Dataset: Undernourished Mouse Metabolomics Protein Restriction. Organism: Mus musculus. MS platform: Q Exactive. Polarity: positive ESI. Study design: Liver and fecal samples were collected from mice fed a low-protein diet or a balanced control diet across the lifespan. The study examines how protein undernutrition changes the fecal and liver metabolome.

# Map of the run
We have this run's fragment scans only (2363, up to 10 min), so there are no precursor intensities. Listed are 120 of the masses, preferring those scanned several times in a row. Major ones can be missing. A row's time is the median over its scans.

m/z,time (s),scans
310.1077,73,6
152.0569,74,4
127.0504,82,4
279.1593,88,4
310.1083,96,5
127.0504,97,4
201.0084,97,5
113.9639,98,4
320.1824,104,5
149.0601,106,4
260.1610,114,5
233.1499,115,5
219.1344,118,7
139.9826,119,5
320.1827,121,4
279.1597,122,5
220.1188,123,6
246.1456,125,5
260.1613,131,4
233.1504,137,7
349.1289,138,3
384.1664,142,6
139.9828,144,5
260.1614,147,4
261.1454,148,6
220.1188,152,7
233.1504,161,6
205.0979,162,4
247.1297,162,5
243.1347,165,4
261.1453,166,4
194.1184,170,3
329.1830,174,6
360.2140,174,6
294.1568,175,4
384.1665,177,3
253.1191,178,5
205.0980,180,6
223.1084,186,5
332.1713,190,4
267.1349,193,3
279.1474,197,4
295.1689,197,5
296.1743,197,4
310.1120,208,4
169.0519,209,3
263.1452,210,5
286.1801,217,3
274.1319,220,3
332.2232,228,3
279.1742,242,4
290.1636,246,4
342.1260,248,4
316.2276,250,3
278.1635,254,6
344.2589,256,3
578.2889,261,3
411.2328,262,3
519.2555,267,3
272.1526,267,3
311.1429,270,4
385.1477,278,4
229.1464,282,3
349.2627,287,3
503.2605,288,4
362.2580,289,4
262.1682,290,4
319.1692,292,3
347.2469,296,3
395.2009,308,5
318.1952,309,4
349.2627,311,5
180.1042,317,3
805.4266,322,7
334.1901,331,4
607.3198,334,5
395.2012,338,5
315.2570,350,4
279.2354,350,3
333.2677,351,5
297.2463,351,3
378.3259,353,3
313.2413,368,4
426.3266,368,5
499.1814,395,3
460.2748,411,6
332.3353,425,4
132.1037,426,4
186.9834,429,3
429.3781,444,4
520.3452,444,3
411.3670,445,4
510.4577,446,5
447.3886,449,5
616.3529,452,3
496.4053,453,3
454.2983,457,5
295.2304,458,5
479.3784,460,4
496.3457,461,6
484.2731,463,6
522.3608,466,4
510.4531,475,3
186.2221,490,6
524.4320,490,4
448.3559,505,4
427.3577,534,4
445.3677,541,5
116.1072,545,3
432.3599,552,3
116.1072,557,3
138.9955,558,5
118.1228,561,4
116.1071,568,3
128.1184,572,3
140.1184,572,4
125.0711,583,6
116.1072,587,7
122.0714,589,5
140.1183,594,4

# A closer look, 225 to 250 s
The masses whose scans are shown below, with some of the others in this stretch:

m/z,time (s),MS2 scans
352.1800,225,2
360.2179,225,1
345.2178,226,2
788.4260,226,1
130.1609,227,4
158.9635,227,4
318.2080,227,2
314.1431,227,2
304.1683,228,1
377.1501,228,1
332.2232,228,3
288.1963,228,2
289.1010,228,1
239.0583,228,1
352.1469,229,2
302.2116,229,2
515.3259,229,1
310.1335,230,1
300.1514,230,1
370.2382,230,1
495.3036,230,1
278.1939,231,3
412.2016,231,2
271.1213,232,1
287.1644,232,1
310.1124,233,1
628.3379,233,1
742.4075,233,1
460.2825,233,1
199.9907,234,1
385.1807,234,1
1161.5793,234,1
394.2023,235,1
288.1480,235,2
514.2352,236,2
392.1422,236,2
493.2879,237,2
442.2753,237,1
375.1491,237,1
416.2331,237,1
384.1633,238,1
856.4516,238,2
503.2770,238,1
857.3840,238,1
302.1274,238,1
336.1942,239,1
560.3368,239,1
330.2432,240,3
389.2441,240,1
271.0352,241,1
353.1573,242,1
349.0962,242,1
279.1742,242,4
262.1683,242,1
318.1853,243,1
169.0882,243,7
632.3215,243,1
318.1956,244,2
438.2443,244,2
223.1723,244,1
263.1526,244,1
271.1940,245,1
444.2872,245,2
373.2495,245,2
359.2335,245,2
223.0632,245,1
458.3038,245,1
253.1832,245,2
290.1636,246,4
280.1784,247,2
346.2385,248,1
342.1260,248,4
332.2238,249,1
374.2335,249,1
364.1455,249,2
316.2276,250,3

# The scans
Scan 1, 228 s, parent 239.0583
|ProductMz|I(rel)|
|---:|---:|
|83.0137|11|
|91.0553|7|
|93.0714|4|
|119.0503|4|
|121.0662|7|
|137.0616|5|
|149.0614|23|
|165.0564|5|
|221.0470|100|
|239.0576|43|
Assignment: C11H12ClN2O2+ fits the precursor's mass; [M+H]+ of C11H11ClN2O2. Structure not assigned.
Peak assignments: 83.0137 C4H3O2+; 91.0553 C7H7+; 119.0503 C8H7O+; 121.0662 C8H9O+; 221.0470 C11H10ClN2O+; 239.0576 C11H12ClN2O2+ (precursor)

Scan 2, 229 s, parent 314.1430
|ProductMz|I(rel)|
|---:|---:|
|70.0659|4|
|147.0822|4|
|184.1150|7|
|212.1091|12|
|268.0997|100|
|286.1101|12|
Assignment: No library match. Ranked ion formulas (unconfirmed): C15H24NO4S+ 0.65. The first would be C15H23NO4S as [M+H]+. If C15H24NO4S+: peaks explained: 286.1101 C13H20NO4S+, 268.0997 C13H18NO3S+, 212.1091 C11H18NOS+, 184.1150 C10H18NS+. Losses from the precursor: C2H4 to 286.1101, C2H6O to 268.0997.

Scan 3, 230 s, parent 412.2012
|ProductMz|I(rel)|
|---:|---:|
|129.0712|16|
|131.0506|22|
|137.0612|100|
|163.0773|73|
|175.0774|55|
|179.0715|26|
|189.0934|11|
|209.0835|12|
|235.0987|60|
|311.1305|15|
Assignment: C20H30NO8+; most likely C20H26O8 as [M+NH4]+. No structure assigned. This scan alone may not settle the call. (p = 0.80).
Peak assignments: 129.0712 C10H9+; 131.0506 C9H7O+; 137.0612 C8H9O2+; 179.0715 C10H11O3+; 235.0987 C13H15O4+; 311.1305 C19H19O4+

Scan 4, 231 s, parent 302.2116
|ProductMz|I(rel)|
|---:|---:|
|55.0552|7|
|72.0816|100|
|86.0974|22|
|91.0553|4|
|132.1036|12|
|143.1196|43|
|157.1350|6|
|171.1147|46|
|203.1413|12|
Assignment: C14H28N3O4+; most likely C14H27N3O4 as [M+H]+. No structure assigned. (p = 0.98).
Peak assignments: 55.0552 C4H7+; 72.0816 C4H10N+; 86.0974 C5H12N+; 91.0553 C7H7+; 157.1350 C8H17N2O+
Ranked candidates for C14H27N3O4 [M+H]+: Ala-Val-Ile, CCC(C)C(NC(=O)C(NC(=O)C(C)N)C(C)C)C(=O)O, p=0.17; Ala-Val-Leu, CC(C)CC(NC(=O)C(NC(=O)C(C)N)C(C)C)C(=O)O, p=0.12; not listed, p=0.71

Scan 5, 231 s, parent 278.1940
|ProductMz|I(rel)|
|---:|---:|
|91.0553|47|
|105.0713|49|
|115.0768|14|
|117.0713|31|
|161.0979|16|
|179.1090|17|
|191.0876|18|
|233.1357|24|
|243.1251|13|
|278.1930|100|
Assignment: Tentative composition C17H28NS+. (p = 0.76).
Peak assignments: 91.0553 C7H7+; 105.0713 C8H9+; 117.0713 C9H9+; 191.0876 C12H15S+; 233.1357 C15H21S+; 278.1930 C17H28NS+ (precursor)

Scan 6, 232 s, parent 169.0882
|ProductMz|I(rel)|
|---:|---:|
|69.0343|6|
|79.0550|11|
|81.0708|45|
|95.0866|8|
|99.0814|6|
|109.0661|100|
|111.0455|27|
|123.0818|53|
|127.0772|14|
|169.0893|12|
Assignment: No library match. Formula: undetermined. Losses from the precursor: C2H2O to 127.0772, CH2O2 to 123.0818, C2H4O2 to 109.0661. Fragments with one fitting formula: 123.0818 C8H11O+, 111.0455 C6H7O2+, 109.0661 C7H9O+, 99.0814 C6H11O+, 95.0866 C7H11+, 81.0708 C6H9+, 79.0550 C6H7+.

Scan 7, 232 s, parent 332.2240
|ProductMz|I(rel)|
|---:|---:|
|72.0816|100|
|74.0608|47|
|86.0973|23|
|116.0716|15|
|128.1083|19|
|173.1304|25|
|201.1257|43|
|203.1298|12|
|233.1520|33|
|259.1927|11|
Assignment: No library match. Formula: undetermined. Fragments with one fitting formula: 128.1083 C7H14NO+, 116.0716 C5H10NO2+, 86.0973 C5H12N+, 74.0608 C3H8NO+, 72.0816 C4H10N+. Often a marker: 86.0973 (leucine or isoleucine immonium); isomers are possible.

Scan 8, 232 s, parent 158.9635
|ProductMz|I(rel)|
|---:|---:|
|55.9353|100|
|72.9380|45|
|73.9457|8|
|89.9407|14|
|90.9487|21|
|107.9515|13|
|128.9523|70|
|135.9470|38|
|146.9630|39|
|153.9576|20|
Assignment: Reads as salt cluster ion. (p = 0.80)

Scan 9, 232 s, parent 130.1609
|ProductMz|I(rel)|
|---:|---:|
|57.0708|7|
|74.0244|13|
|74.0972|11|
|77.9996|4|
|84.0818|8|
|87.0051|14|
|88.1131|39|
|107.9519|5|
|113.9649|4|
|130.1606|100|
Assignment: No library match. Formula: undetermined. Losses from the precursor: C3H6 to 88.1131, C4H8 to 74.0972. Fragments with one fitting formula: 88.1131 C5H14N+, 74.0972 C4H12N+, 57.0708 C4H9+.

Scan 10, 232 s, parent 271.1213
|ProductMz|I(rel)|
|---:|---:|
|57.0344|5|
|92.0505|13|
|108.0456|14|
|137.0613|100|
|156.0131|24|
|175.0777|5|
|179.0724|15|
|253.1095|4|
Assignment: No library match. Ranked ion formulas (unconfirmed): C13H20ClN2O2+ 0.39; C12H20N2O3P+ 0.10. Fragments with one fitting formula: 108.0456 C6H6NO+, 92.0505 C6H6N+.

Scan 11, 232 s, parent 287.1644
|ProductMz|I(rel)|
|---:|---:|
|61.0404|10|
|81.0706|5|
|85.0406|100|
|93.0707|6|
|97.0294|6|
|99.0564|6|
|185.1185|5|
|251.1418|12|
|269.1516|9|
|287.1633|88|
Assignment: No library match. Formula: undetermined. Losses from the precursor: 2 H2O to 251.1418. Fragments with one fitting formula: 99.0564 C4H7N2O+, 97.0294 C5H5O2+, 93.0707 C7H9+, 85.0406 C3H5N2O+, 81.0706 C6H9+.

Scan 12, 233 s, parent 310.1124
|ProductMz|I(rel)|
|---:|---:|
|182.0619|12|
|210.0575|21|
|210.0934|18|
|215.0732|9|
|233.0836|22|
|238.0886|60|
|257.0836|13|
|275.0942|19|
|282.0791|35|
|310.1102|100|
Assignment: Reads as calcium adduct ion (CaC12H20N3O4+). (p = 0.52)

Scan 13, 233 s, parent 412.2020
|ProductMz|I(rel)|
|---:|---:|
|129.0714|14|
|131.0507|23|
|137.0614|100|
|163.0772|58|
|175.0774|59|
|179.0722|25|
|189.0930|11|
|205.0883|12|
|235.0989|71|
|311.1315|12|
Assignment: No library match. Formula: undetermined.

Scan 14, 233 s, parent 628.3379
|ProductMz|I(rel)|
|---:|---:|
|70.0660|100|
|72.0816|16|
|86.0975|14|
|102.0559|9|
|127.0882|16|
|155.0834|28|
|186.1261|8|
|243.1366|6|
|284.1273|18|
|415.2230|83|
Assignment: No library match. Formula: undetermined. Fragments with one fitting formula: 102.0559 C4H8NO2+, 86.0975 C5H12N+, 72.0816 C4H10N+, 70.0660 C4H8N+. Often a marker: 70.0660 (proline immonium); isomers are possible.

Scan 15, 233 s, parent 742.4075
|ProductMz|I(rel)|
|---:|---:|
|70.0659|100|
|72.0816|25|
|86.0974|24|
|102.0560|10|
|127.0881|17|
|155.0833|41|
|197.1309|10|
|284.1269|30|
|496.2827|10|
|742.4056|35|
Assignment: [M+H]+ of C33H55N7O12; a weak lead is CCC(C)C(NC(=O)C(CCC(=O)O)NC(=O)CNC(=O)C1CCCN1C(=O)C(N)C(C)C)C(=O)NC(C(=O)NC(CCC(=O)O)C(=O)O)C(C)C or something close to it. (p = 0.51).
Peak assignments: 70.0659 C4H8N+; 72.0816 C4H10N+; 86.0974 C5H12N+; 102.0560 C4H8NO2+; 127.0881 C6H11N2O+; 742.4056 C33H56N7O12+ (precursor)
Ranked candidates for C33H55N7O12 [M+H]+: CCC(C)C(NC(=O)C(CCC(=O)O)NC(=O)CNC(=O)C1CCCN1C(=O)C(N)C(C)C)C(=O)NC(C(=O)NC(CCC(=O)O)C(=O)O)C(C)C, p=0.43; CC(C)CC(NC(=O)C(CCC(=O)O)NC(=O)CNC(=O)C1CCCN1C(=O)C(N)C(C)C)C(=O)NC(C(=O)NC(CCC(=O)O)C(=O)O)C(C)C (in silico), p=0.03; not listed, p=0.54

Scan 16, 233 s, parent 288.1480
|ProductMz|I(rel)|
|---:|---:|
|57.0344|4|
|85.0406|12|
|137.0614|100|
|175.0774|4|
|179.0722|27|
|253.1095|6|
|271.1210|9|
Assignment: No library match. Ranked ion formulas (unconfirmed): C13H23ClN3O2+ 0.08; C12H23N3O3P+ 0.08. Fragments with one fitting formula: 85.0406 C3H5N2O+.

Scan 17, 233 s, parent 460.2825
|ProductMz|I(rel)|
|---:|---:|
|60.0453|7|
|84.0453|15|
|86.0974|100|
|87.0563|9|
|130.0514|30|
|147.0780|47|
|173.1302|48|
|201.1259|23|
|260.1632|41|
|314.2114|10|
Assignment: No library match. Formula: undetermined. Fragments with one fitting formula: 87.0563 C3H7N2O+, 86.0974 C5H12N+, 84.0453 C4H6NO+, 60.0453 C2H6NO+. Often a marker: 86.0974 (leucine or isoleucine immonium); isomers are possible.

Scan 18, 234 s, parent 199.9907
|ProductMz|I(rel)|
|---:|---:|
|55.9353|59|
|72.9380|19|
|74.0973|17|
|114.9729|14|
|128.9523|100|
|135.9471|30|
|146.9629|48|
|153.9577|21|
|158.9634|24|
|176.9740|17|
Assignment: Reads as inorganic or metal-containing ion. (p = 0.80)

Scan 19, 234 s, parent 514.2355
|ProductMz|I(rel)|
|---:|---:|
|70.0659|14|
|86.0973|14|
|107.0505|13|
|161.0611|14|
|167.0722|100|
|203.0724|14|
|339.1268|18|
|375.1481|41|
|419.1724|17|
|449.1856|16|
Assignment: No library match. Formula: undetermined. Fragments with one fitting formula: 107.0505 C7H7O+, 86.0973 C5H12N+, 70.0659 C4H8N+.

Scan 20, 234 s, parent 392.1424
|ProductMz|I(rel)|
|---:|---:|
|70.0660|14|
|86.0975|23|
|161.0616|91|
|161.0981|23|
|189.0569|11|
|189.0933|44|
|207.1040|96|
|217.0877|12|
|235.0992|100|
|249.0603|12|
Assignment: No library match. Formula: undetermined. Fragments with one fitting formula: 86.0975 C5H12N+, 70.0660 C4H8N+. Often a marker: 86.0975 (leucine or isoleucine immonium); isomers are possible.

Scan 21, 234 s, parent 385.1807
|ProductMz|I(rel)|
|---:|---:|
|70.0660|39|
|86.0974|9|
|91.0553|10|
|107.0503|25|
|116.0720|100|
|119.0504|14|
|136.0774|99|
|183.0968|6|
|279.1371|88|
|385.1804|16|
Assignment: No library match. Formula: undetermined. Fragments with one fitting formula: 116.0720 C5H10NO2+, 107.0503 C7H7O+, 91.0553 C7H7+, 86.0974 C5H12N+, 70.0660 C4H8N+. Often a marker: 70.0660 (proline immonium); isomers are possible.

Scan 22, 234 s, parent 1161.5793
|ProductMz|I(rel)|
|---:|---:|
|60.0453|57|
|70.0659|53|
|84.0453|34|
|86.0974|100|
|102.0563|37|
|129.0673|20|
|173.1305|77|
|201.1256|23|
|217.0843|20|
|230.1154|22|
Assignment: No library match. Formula: undetermined. Fragments with one fitting formula: 102.0563 C4H8NO2+, 86.0974 C5H12N+, 84.0453 C4H6NO+, 70.0659 C4H8N+, 60.0453 C2H6NO+. Often a marker: 86.0974 (leucine or isoleucine immonium), 84.0453 (glutamate or glutamine fragment), 70.0659 (proline immonium); isomers are possible.

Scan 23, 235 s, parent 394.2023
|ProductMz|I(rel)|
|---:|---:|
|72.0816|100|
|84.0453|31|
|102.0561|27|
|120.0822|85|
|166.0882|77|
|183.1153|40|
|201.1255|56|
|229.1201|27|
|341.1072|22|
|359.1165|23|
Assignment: [M+H]+ of C19H27N3O6; probably Glu-Val-Phe, CC(C)C(NC(=O)C(N)CCC(=O)O)C(=O)NC(Cc1ccccc1)C(=O)O or a near isomer. (p = 0.88). Likely class: Polypeptides.
Peak assignments: 72.0816 C4H10N+; 84.0453 C4H6NO+; 102.0561 C4H8NO2+; 120.0822 C8H10N+; 229.1201 C10H17N2O4+

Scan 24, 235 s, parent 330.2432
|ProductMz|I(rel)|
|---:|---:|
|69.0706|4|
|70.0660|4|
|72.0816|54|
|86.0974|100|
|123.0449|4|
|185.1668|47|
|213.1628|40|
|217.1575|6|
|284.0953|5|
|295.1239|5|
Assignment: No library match. Formula: undetermined. Fragments with one fitting formula: 86.0974 C5H12N+, 72.0816 C4H10N+. Often a marker: 86.0974 (leucine or isoleucine immonium); isomers are possible.

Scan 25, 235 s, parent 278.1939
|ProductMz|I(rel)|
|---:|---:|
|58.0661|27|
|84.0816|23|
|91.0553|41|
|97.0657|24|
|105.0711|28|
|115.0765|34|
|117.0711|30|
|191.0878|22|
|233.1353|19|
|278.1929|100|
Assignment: C17H28NS+; most likely C17H27NS as [M+H]+. No structure assigned. This scan alone may not settle the call. (p = 0.70).
Peak assignments: 58.0661 C3H8N+; 84.0816 C5H10N+; 91.0553 C7H7+; 105.0711 C8H9+; 117.0711 C9H9+; 191.0878 C12H15S+; 233.1353 C15H21S+; 278.1929 C17H28NS+ (precursor)

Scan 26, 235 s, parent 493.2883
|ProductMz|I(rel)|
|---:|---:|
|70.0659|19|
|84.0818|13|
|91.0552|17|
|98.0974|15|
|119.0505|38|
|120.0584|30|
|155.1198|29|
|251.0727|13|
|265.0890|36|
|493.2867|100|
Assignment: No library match. Ranked ion formulas (unconfirmed): C30H38FN2O3+ 0.10. Fragments with one fitting formula: 98.0974 C6H12N+, 91.0552 C7H7+, 84.0818 C5H10N+, 70.0659 C4H8N+. Often a marker: 91.0552 (benzyl or tropylium), 84.0818 (lysine or pipecolate immonium), 70.0659 (proline immonium); isomers are possible.

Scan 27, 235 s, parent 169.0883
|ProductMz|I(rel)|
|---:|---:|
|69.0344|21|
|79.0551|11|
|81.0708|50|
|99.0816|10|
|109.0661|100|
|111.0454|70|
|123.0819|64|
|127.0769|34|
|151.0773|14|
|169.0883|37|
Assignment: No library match. Formula: undetermined. Losses from the precursor: H2O to 151.0773, C2H2O to 127.0769, CH2O2 to 123.0819, C2H4O2 to 109.0661. Fragments with one fitting formula: 123.0819 C8H11O+, 111.0454 C6H7O2+, 109.0661 C7H9O+, 99.0816 C6H11O+, 81.0708 C6H9+, 79.0551 C6H7+, 69.0344 C4H5O+.

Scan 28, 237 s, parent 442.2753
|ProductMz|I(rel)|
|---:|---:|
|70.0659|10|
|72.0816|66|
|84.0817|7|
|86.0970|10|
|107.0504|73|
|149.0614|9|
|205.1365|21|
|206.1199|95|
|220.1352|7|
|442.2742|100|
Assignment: C25H36N3O4+; most likely C25H35N3O4 as [M+H]+. No structure assigned. (p = 0.98). Likely class: Phenols.
Peak assignments: 70.0659 C4H8N+; 72.0816 C4H10N+; 84.0817 C5H10N+; 86.0970 C5H12N+; 107.0504 C7H7O+; 220.1352 C13H18NO2+; 442.2742 C25H36N3O4+ (precursor)
Ranked candidates for C25H35N3O4 [M+H]+: NCCCCN(CCCNC(=O)CCc1ccc(O)cc1)C(=O)CCc1ccc(O)cc1 (in silico), p=0.17; O=C(CCc1ccc(O)cc1)NCCCCNCCCNC(=O)CCc1ccc(O)cc1 (in silico), p=0.03; not listed, p=0.80

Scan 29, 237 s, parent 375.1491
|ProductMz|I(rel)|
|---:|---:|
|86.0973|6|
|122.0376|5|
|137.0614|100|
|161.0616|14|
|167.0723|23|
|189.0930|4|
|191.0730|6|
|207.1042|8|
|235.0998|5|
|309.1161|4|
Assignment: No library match. Ranked ion formulas (unconfirmed): C18H23N4O3S+ 0.29. Fragments with one fitting formula: 86.0973 C5H12N+.

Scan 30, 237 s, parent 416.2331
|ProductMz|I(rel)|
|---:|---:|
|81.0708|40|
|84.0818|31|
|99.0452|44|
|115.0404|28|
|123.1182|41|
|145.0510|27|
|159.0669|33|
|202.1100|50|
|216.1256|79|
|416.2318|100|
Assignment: Tentative composition C21H30N5O4+. This scan alone may not settle the call. (p = 0.58).
Peak assignments: 81.0708 C6H9+; 84.0818 C5H10N+; 99.0452 C5H7O2+; 115.0404 C5H7O3+; 123.1182 C9H15+; 159.0669 C8H7N4+; 202.1100 C10H12N5+; 216.1256 C11H14N5+; 416.2318 C21H30N5O4+ (precursor)

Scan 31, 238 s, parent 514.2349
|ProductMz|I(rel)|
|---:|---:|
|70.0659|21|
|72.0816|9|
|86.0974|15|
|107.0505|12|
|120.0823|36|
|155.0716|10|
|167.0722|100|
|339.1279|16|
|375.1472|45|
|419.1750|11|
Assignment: The ion is C24H36NO11+. (p = 0.98).
Peak assignments: 107.0505 C7H7O+; 155.0716 C8H11O3+; 339.1279 C13H23O10+

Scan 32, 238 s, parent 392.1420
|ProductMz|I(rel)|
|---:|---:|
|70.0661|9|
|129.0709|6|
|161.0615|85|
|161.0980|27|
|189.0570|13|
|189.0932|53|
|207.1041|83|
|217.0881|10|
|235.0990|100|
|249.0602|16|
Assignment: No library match. Ranked ion formulas (unconfirmed): C19H20F2N3O4+ 0.08. Fragments with one fitting formula: 129.0709 C10H9+, 70.0661 C4H8N+.

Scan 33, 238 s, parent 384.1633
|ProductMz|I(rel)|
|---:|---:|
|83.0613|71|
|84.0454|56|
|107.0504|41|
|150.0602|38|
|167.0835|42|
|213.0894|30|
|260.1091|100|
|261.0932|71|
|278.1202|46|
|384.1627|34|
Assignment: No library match. Formula: undetermined. Fragments with one fitting formula: 107.0504 C7H7O+, 84.0454 C4H6NO+, 83.0613 C4H7N2+. Often a marker: 84.0454 (glutamate or glutamine fragment); isomers are possible.

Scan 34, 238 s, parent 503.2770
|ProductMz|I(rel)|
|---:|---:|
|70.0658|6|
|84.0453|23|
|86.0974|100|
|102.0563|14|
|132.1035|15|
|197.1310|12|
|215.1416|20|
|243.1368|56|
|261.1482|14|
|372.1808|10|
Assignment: [M+H]+ of C22H38N4O9; a weak lead is CC(C)CC(N)C(=O)NC(CCC(=O)O)C(=O)NC(CCC(=O)O)C(=O)NC(CC(C)C)C(=O)O or something close to it. (p = 0.52). Likely class: Polypeptides.
Peak assignments: 70.0658 C4H8N+; 84.0453 C4H6NO+; 86.0974 C5H12N+; 102.0563 C4H8NO2+; 261.1482 C16H21O3+; 372.1808 C21H26NO5+
Ranked candidates for C22H38N4O9 [M+H]+: CC(C)CC(N)C(=O)NC(CCC(=O)O)C(=O)NC(CCC(=O)O)C(=O)NC(CC(C)C)C(=O)O, p=0.34; not listed, p=0.66

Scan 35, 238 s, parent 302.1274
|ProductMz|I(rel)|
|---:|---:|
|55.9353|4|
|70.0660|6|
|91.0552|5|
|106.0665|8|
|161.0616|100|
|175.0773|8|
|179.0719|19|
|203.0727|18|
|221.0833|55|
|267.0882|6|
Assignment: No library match. Ranked ion formulas (unconfirmed): C13H21ClN3O3+ 0.15. Fragments with one fitting formula: 106.0665 C7H8N+, 70.0660 C4H8N+.

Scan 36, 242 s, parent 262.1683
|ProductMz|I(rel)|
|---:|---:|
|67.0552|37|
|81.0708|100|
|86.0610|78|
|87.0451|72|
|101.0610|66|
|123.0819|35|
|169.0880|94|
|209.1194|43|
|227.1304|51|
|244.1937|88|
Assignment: Tentative composition C12H24NO5+. (p = 0.66).
Peak assignments: 67.0552 C5H7+; 81.0708 C6H9+; 87.0451 C4H7O2+; 101.0610 C5H9O2+; 123.0819 C8H11O+

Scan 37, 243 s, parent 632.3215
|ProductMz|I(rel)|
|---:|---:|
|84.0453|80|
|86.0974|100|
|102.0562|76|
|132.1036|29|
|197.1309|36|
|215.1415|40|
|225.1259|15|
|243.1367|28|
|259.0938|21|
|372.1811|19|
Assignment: C27H46N5O12+; most likely C27H45N5O12 as [M+H]+. No structure assigned. (p = 0.95).
Peak assignments: 84.0453 C4H6NO+; 86.0974 C5H12N+; 102.0562 C4H8NO2+; 259.0938 C10H15N2O6+

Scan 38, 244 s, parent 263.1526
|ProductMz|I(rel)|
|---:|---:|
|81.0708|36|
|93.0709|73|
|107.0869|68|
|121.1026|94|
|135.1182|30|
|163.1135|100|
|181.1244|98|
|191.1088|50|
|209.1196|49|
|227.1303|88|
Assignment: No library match. Formula: undetermined. Losses from the precursor: 2 H2O to 227.1303, 3 H2O to 209.1196. Fragments with one fitting formula: 135.1182 C10H15+, 121.1026 C9H13+, 107.0869 C8H11+, 93.0709 C7H9+, 81.0708 C6H9+.

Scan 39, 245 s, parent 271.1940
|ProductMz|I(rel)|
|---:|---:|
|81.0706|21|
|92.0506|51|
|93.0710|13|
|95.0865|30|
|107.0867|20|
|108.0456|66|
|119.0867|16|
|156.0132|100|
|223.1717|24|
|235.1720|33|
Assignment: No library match. Formula: undetermined. Losses from the precursor: 2 H2O to 235.1720. Fragments with one fitting formula: 107.0867 C8H11+, 95.0865 C7H11+, 93.0710 C7H9+, 92.0506 C6H6N+, 81.0706 C6H9+.

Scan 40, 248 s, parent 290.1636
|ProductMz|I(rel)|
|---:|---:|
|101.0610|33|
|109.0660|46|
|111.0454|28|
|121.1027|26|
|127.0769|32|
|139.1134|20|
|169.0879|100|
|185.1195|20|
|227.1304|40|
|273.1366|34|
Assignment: The ion is C13H24NO6+. (p = 0.99).
Peak assignments: 101.0610 C5H9O2+; 109.0660 C7H9O+; 111.0454 C6H7O2+; 121.1027 C9H13+; 127.0769 C7H11O2+

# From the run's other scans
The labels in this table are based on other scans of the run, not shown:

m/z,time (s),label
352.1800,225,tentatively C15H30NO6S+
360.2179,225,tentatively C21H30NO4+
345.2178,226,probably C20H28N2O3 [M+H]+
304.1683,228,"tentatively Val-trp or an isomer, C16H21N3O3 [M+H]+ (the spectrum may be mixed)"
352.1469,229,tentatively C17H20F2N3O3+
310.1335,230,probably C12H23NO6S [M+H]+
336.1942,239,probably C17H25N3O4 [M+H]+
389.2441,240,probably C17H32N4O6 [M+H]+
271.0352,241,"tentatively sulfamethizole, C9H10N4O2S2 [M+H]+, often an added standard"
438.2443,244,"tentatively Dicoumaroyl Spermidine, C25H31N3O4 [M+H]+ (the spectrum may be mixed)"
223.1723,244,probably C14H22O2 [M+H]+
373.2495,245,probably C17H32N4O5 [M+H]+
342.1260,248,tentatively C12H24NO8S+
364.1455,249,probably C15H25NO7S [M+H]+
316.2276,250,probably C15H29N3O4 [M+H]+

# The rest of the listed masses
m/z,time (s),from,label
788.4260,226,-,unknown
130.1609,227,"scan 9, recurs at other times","unknown (perhaps background, or a peak's tail)"
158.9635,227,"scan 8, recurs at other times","probably a salt cluster ion (perhaps background, or a peak's tail)"
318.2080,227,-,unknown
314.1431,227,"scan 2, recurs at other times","unknown (perhaps background, or a peak's tail)"
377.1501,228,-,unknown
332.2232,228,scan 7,unknown
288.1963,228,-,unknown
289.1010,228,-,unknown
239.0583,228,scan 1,probably C11H11ClN2O2 [M+H]+
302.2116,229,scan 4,probably C14H27N3O4 [M+H]+
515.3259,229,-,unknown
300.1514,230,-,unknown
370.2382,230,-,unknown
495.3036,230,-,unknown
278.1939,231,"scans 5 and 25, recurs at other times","probably C17H27NS [M+H]+ (perhaps background, or a peak's tail)"
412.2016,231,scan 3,probably C20H26O8 [M+NH4]+
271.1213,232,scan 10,unknown
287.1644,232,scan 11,unknown
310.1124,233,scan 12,probably a calcium adduct ion
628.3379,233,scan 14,unknown
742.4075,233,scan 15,"tentatively CCC(C)C(NC(=O)C(CCC(=O)O)NC(=O)CNC(=O)C1CCCN1C(=O)C(N)C(C)C)C(=O)NC(C(=O)NC(CCC(=O)O)C(=O)O)C(C)C or an isomer, C33H55N7O12 [M+H]+"
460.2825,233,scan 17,unknown
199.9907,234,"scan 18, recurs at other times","probably an inorganic or metal-containing ion (perhaps background, or a peak's tail)"
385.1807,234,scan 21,unknown
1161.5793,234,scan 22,unknown
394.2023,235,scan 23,"likely Glu-Val-Phe or an isomer, C19H27N3O6 [M+H]+"
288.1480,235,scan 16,unknown
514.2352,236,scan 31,C24H36NO11+
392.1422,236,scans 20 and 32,unknown
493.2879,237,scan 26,unknown
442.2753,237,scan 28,probably C25H35N3O4 [M+H]+
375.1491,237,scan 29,unknown
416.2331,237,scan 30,tentatively C21H30N5O4+
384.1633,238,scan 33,unknown
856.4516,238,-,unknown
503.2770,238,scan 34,"tentatively CC(C)CC(N)C(=O)NC(CCC(=O)O)C(=O)NC(CCC(=O)O)C(=O)NC(CC(C)C)C(=O)O or an isomer, C22H38N4O9 [M+H]+"
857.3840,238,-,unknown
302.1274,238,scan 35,unknown
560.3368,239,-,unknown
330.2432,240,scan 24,unknown
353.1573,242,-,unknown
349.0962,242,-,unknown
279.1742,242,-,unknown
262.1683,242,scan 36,tentatively C12H24NO5+
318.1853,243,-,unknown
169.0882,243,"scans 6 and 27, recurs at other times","unknown (perhaps background, or a peak's tail)"
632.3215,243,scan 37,probably C27H45N5O12 [M+H]+
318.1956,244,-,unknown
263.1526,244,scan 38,unknown
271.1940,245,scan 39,unknown
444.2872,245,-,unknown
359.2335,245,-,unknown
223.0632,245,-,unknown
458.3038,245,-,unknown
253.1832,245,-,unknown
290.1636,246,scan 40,C13H24NO6+
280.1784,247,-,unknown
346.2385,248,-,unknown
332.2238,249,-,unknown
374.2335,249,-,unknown